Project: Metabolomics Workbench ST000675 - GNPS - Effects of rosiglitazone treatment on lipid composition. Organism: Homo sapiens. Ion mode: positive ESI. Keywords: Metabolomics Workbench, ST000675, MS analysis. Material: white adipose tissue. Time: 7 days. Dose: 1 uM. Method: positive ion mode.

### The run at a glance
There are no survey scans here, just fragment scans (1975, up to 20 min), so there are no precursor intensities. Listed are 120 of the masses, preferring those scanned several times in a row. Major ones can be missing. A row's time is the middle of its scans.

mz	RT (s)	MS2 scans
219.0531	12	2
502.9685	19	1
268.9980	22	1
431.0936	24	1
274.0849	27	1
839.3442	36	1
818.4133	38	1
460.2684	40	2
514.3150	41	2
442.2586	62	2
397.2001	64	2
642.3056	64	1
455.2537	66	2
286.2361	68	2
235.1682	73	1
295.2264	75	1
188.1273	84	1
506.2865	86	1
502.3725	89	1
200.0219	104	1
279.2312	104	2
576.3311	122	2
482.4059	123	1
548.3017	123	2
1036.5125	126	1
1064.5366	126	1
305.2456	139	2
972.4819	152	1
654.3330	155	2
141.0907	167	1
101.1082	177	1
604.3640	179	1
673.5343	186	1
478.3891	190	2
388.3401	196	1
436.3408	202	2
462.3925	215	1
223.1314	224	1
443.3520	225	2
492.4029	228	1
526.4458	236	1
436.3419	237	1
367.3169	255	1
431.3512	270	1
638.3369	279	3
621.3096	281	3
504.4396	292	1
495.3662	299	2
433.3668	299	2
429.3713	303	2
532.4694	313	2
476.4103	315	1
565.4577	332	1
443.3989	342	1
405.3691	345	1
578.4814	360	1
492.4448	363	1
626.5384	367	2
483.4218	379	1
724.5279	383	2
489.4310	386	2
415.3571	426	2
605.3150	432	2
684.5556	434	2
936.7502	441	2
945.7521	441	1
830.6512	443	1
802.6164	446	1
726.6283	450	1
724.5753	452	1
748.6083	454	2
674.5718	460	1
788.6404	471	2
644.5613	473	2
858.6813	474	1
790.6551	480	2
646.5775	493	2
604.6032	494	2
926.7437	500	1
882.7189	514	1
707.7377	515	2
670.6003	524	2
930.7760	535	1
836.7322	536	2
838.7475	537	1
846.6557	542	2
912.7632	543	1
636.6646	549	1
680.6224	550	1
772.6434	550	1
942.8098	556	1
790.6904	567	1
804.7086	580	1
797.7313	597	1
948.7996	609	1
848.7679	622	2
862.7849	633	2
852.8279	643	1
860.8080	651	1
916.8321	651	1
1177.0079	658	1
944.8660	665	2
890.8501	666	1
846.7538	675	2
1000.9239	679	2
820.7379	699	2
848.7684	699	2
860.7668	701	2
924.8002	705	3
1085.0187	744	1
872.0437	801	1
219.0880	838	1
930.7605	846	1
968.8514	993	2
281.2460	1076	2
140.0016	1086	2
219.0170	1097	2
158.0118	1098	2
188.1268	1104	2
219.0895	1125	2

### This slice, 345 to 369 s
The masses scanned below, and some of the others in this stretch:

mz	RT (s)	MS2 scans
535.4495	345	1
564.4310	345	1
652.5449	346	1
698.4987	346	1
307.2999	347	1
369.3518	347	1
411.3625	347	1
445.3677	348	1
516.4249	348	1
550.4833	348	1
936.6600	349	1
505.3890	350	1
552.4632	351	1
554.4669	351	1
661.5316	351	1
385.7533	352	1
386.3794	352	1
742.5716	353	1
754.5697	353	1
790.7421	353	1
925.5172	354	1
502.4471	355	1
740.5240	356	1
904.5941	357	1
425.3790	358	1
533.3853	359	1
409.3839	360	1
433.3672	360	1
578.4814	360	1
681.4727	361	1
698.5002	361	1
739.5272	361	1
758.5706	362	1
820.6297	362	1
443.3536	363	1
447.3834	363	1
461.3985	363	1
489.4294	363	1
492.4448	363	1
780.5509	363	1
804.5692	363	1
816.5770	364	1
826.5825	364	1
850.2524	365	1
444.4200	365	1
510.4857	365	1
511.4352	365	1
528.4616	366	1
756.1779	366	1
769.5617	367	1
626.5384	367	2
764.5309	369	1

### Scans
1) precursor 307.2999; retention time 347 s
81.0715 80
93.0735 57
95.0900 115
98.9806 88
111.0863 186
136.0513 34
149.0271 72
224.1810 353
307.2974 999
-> The ion is C21H39O+. May be an in-source fragment.

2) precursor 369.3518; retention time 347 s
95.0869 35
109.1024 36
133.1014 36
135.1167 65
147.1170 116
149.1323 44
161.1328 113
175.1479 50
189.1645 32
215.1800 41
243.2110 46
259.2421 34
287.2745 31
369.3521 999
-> The ion is C27H45+. Likely class: Steroids and steroid derivatives. May be an in-source fragment.
Assigned peaks: 95.0869 C7H11+; 109.1024 C8H13+; 133.1014 C10H13+; 135.1167 C10H15+; 147.1170 C11H15+; 149.1323 C11H17+; 161.1328 C12H17+; 175.1479 C13H19+; 189.1645 C14H21+; 215.1800 C16H23+; 243.2110 C18H27+; 259.2421 C19H31+; 287.2745 C21H35+ (loss of C6H10); 369.3521 C27H45+ (precursor)

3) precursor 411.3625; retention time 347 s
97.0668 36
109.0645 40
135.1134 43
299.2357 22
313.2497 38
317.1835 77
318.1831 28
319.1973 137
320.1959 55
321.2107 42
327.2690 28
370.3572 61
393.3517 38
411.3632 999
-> Losses from the precursor: H2O to 393.3517. No confident formula. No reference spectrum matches.

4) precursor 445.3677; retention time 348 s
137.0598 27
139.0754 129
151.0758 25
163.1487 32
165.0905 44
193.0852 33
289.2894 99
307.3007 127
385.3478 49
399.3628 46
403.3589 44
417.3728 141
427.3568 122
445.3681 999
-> The ion is C29H49O3+.
Assigned peaks: 137.0598 C8H9O2+; 139.0754 C8H11O2+; 151.0758 C9H11O2+; 163.1487 C12H19+; 165.0905 C10H13O2+; 193.0852 C11H13O3+; 289.2894 C21H37+; 307.3007 C21H39O+; 385.3478 C27H45O+ (loss of C2H4O2); 399.3628 C28H47O+ (loss of CH2O2); 403.3589 C27H47O2+ (loss of C2H2O); 417.3728 C28H49O2+ (loss of CO); 427.3568 C29H47O2+ (loss of H2O); 445.3681 C29H49O3+ (precursor)

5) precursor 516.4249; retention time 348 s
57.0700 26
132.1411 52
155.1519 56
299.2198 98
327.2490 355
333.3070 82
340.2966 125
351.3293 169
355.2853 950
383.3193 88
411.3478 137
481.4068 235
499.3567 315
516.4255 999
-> Tentative composition C29H58NO6+.
Assigned peaks: 299.2198 C17H31O4+; 351.3293 C23H43O2+; 355.2853 C21H39O4+; 411.3478 C25H47O4+; 516.4255 C29H58NO6+ (precursor)

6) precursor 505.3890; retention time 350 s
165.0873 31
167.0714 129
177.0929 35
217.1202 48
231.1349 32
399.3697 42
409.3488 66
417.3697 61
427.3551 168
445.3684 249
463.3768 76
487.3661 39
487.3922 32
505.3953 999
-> Losses from the precursor: C2H4O2 to 445.3684. No confident formula. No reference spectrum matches.

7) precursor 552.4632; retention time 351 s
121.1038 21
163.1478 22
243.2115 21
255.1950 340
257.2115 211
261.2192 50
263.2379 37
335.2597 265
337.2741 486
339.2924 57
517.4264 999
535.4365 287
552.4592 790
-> Fragments are those of a diacylglycerol. Mass fits DG 30:3, C33H58O5, as [M+NH4]+.
Assigned peaks: 255.1950 C15H27O3+; 257.2115 C15H29O3+; 335.2597 C21H35O3+; 337.2741 C21H37O3+; 339.2924 C21H39O3+; 517.4264 C33H57O4+ (loss of H2O + NH3); 535.4365 C33H59O5+ (loss of NH3); 552.4592 C33H62NO5+ (precursor)

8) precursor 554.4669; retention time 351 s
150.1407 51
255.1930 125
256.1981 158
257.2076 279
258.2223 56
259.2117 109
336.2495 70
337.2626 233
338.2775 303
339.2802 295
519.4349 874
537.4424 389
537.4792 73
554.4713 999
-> Tentative composition C33H62NO5+. What was isolated is the M+2 isotope of that ion.

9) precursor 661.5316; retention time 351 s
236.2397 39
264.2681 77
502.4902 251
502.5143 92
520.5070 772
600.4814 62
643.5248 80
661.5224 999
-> Losses from the precursor: H2O to 643.5248. Tentative formulas, best first: C36H73N2O8+ 0.47; C43H69N2O3+ 0.22. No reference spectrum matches.

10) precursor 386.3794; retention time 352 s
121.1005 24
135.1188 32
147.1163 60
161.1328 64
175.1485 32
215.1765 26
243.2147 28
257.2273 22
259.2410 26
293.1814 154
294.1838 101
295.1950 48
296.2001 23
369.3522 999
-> The ion is C27H48N+. Likely class: Steroids and steroid derivatives.
Assigned peaks: 147.1163 C11H15+; 161.1328 C12H17+; 369.3522 C27H45+ (loss of NH3)

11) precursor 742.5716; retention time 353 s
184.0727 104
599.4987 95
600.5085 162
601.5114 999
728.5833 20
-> Tentative composition C42H79NO7P+. What was isolated is the M+2 isotope of that ion.

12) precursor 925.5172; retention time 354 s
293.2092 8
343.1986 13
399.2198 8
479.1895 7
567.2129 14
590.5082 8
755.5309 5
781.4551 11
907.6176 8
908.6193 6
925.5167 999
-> Likely the lipid PI 38:4 (C47H83O13P, [M+K]+). This ion alone may not settle the call.
Assigned peaks: 293.2092 C18H29O3+; 567.2129 C26H41KO9P+; 925.5167 C47H83KO13P+ (precursor)

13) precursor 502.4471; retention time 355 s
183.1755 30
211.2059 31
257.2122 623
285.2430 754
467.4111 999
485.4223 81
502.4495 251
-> diacylglycerol; DG 12:0_14:0; C29H56O5; [M+NH4]+.
Assigned peaks: 257.2122 C15H29O3+; 285.2430 C17H33O3+; 467.4111 C29H55O4+ (loss of H2O + NH3); 485.4223 C29H57O5+ (loss of NH3); 502.4495 C29H60NO5+ (precursor)

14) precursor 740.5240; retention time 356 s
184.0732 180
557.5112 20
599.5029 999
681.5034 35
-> The ion is C41H75NO8P+. Likely class: Glycerophospholipids.
Assigned peaks: 184.0732 C5H15NO4P+; 599.5029 C39H67O4+

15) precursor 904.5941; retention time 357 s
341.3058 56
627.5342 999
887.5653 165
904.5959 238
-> Comes out with scan 12, and the two masses fit one molecule, C47H83O13P, as [M+K]+ there and [M+NH4]+ here. Lipid: PI 38:4 (C47H83O13P, [M+NH4]+).
Assigned peaks: 341.3058 C21H41O3+; 627.5342 C41H71O4+; 887.5653 C47H84O13P+ (loss of NH3); 904.5959 C47H87NO13P+ (precursor)

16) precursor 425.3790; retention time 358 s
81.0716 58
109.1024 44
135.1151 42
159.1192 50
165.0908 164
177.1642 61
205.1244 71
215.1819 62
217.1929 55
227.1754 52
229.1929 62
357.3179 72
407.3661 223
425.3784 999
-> Tentative composition C30H49O+.

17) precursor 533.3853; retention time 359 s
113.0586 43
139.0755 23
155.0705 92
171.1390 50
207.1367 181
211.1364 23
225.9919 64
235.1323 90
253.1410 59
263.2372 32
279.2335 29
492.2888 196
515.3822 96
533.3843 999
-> The ion is C32H53O6+.
Assigned peaks: 113.0586 C6H9O2+; 139.0755 C8H11O2+; 155.0705 C8H11O3+; 171.1390 C10H19O2+; 207.1367 C13H19O2+; 235.1323 C14H19O3+; 263.2372 C18H31O+; 279.2335 C18H31O2+; 533.3843 C32H53O6+ (precursor)

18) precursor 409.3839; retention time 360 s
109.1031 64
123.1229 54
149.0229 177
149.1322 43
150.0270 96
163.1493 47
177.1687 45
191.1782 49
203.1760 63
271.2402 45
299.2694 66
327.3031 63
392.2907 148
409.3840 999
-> Tentative composition C30H49+. May be an in-source fragment.

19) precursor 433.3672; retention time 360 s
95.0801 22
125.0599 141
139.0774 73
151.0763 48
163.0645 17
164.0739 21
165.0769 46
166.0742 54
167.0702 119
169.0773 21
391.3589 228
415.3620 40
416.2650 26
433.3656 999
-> Tentative composition C28H49O3+.
Assigned peaks: 125.0599 C7H9O2+; 151.0763 C9H11O2+; 167.0702 C9H11O3+; 391.3589 C26H47O2+ (loss of C2H2O); 433.3656 C28H49O3+ (precursor)
Structure candidates for C28H48O3 [M+H]+, most likely first: Cc1c(C)c2c(c(O)c1O)CCC(C)(CCCC(C)CCCC(C)CCCC(C)C)O2, p=6%; COc1cc2c(c(C)c1O)OC(C)(CCCC(C)CCCC(C)CCCC(C)C)CC2, p=5%; other, p=89%

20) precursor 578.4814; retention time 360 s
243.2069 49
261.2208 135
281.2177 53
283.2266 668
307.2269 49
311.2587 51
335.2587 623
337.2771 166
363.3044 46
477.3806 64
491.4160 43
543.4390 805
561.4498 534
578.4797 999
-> Tentative composition C35H64NO5+.
Assigned peaks: 261.2208 C18H29O+; 283.2266 C17H31O3+; 307.2269 C19H31O3+; 311.2587 C19H35O3+; 335.2587 C21H35O3+; 337.2771 C21H37O3+; 543.4390 C35H59O4+ (loss of H2O + NH3); 561.4498 C35H61O5+ (loss of NH3); 578.4797 C35H64NO5+ (precursor)

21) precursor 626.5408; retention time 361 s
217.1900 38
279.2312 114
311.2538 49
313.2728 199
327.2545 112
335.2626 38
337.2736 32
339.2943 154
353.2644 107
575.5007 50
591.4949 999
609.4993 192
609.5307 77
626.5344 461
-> Tentative composition C37H72NO6+.
Assigned peaks: 279.2312 C18H31O2+; 313.2728 C19H37O3+; 327.2545 C19H35O4+; 591.4949 C37H67O5+ (loss of H2O + NH3); 626.5344 C37H72NO6+ (precursor)

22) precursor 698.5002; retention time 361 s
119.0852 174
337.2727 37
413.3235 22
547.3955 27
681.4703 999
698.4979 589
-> Tentative composition C42H68NO7+.
Assigned peaks: 119.0852 C9H11+; 681.4703 C42H65O7+ (loss of NH3); 698.4979 C42H68NO7+ (precursor)
Structure candidates for C42H64O7 [M+NH4]+, most likely first: CCCCCCCCCCCCCCCCCC(=O)OCC(O)C1OC(c2ccc(C)c(C)c2)OC2COC(c3ccc(C)c(C)c3)OC21, p=14%; other, p=86%

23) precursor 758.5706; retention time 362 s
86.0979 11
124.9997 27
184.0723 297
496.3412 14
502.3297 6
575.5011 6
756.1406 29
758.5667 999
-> Fragments are those of a phosphatidylcholine. Mass fits PC 34:2, C42H80NO8P, as [M+H]+. Sum composition; the individual chains are not resolved.
Assigned peaks: 124.9997 C2H6O4P+; 184.0723 C5H15NO4P+; 496.3412 C24H51NO7P+; 758.5667 C42H81NO8P+ (precursor)

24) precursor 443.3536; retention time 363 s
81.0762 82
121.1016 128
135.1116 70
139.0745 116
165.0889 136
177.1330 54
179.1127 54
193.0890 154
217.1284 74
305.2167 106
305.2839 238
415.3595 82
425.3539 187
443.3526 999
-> Losses from the precursor: CO to 415.3595. Small ions: 135.1116 C5H15N2O2+, 121.1016 C9H13+. No confident formula. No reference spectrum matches.

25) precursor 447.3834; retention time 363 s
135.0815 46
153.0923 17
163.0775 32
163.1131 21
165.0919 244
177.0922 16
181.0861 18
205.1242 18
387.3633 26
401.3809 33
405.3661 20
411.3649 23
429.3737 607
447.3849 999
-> The ion is C29H51O3+. Likely class: Prenol lipids.
Assigned peaks: 135.0815 C9H11O+; 165.0919 C10H13O2+; 387.3633 C27H47O+ (loss of C2H4O2); 401.3809 C28H49O+ (loss of CH2O2); 429.3737 C29H49O2+ (loss of H2O); 447.3849 C29H51O3+ (precursor)

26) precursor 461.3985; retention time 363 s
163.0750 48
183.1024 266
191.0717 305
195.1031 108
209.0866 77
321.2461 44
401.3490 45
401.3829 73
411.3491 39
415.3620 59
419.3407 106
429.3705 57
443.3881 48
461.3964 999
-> Tentative composition C30H53O3+.

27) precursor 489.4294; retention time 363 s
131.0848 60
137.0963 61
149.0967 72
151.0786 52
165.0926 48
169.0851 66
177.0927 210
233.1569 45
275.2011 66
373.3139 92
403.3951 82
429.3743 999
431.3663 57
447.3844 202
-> Losses from the precursor: C3H6 to 447.3844. Tentative formulas, best first: C32H57O3+ 0.80. The first would be C32H56O3 as [M+H]+. Assuming C32H57O3+: assigned product ions: 447.3844 C29H51O3+, 429.3743 C29H49O2+, 403.3951 C28H51O+, 373.3139 C25H41O2+, 275.2011 C18H27O2+, 177.0927 C11H13O2+, 169.0851 C9H13O3+, 165.0926 C10H13O2+, 149.0967 C10H13O+, 137.0963 C9H13O+, 131.0848 C10H11+. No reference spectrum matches.

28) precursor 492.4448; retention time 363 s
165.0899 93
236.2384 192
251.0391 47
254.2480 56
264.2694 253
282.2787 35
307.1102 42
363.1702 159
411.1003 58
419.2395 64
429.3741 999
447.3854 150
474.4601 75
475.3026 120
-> Losses from the precursor: C2H7N to 447.3854. Tentative formulas, best first: C31H58NO3+ 0.27. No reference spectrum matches.

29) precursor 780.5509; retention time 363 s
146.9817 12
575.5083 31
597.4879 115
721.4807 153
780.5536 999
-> Appears at about the same time as scan 23, and together they fit one molecule, C42H80NO8P, as [M+H]+ there and [M+Na]+ here. That would make the ion C42H80NNaO8P+.
Assigned peaks: 146.9817 C2H5NaO4P+; 721.4807 C39H71NaO8P+ (loss of C3H9N); 780.5536 C42H80NNaO8P+ (precursor)

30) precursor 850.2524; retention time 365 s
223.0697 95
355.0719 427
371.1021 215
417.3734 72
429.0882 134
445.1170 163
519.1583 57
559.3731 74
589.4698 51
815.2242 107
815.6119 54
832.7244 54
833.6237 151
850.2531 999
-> Reads as siloxane background ion. This scan alone may not settle the call.

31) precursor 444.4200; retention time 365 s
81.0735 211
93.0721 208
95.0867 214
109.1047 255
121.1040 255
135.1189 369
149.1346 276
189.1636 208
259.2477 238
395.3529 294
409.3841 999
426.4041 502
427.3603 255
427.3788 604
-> The ion is C30H54NO+.

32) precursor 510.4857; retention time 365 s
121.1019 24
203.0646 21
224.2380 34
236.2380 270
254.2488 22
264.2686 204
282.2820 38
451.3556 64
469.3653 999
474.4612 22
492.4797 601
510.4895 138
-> The ion is C32H64NO3+.
Assigned peaks: 236.2380 C16H30N+; 264.2686 C18H34N+; 492.4797 C32H62NO2+ (loss of H2O); 510.4895 C32H64NO3+ (precursor)

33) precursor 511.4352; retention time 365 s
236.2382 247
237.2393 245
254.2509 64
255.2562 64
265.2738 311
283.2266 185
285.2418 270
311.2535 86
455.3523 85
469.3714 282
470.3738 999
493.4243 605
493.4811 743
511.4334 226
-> The ion is C31H59O5+. Much of the strong signal is not assigned to this ion.

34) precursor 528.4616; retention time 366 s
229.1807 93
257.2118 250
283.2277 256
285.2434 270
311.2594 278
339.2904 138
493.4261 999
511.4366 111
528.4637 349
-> Fragments are those of a diacylglycerol. Mass fits DG 28:1, C31H58O5, as [M+NH4]+.
Assigned peaks: 229.1807 C13H25O3+; 257.2118 C15H29O3+; 283.2277 C17H31O3+; 285.2434 C17H33O3+; 311.2594 C19H35O3+; 339.2904 C21H39O3+; 493.4261 C31H57O4+ (loss of H2O + NH3); 511.4366 C31H59O5+ (loss of NH3); 528.4637 C31H62NO5+ (precursor)

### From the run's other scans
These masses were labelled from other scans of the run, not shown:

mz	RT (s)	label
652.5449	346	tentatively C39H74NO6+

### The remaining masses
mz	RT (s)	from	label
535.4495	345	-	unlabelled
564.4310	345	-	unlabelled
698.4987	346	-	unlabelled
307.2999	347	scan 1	probably C21H39O+
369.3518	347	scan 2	C27H45+
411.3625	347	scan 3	unlabelled
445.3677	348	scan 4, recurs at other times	C29H49O3+ (perhaps background, or a peak's tail)
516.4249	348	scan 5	tentatively C29H58NO6+
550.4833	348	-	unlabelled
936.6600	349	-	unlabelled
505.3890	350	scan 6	unlabelled
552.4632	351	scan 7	DG 30:3, C33H58O5 [M+NH4]+
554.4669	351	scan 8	perhaps an isotope peak of C33H62NO5+
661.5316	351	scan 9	unlabelled
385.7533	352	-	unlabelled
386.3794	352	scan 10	C27H48N+
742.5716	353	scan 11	perhaps an isotope peak of C42H79NO7P+
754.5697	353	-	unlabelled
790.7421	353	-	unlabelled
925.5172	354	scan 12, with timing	probably [M+K]+ of the molecule that gives 904.5941 (PI 38:4)
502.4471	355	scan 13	DG 12:0_14:0, C29H56O5 [M+NH4]+
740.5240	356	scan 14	C41H75NO8P+
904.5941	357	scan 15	PI 38:4, C47H83O13P [M+NH4]+
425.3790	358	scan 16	tentatively C30H49O+
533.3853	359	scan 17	C32H53O6+
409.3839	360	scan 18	tentatively C30H49+
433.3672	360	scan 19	tentatively C28H49O3+
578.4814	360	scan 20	tentatively C35H64NO5+
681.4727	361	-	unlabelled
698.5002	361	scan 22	tentatively C42H68NO7+
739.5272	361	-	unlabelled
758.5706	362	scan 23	PC 34:2, C42H80NO8P [M+H]+
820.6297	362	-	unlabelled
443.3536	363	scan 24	unlabelled
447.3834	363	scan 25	C29H51O3+
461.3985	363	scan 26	tentatively C30H53O3+
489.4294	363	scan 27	unlabelled
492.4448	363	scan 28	unlabelled
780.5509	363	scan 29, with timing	probably [M+Na]+ of the molecule that gives 758.5706 (PC 34:2)
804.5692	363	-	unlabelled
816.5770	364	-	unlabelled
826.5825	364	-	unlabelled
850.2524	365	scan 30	probably a siloxane background ion
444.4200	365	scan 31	probably C30H54NO+
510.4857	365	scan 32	C32H64NO3+
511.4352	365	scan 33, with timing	probably [M+H]+ of the molecule that gives 528.4616 (DG 28:1)
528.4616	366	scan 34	DG 28:1, C31H58O5 [M+NH4]+
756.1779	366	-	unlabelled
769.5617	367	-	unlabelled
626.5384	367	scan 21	tentatively C37H72NO6+
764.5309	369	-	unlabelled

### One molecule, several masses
- At 357 s, 2 masses probably come from one molecule, PI 38:4 (C47H83O13P): 904.5941 [M+NH4]+ and 925.5172 [M+K]+.
- At 362 s, 2 masses probably come from one molecule, PC 34:2 (C42H80NO8P): 758.5706 [M+H]+ and 780.5509 [M+Na]+.
- At 366 s, 2 masses probably come from one molecule, DG 28:1 (C31H58O5): 528.4616 [M+NH4]+ and 511.4352 [M+H]+.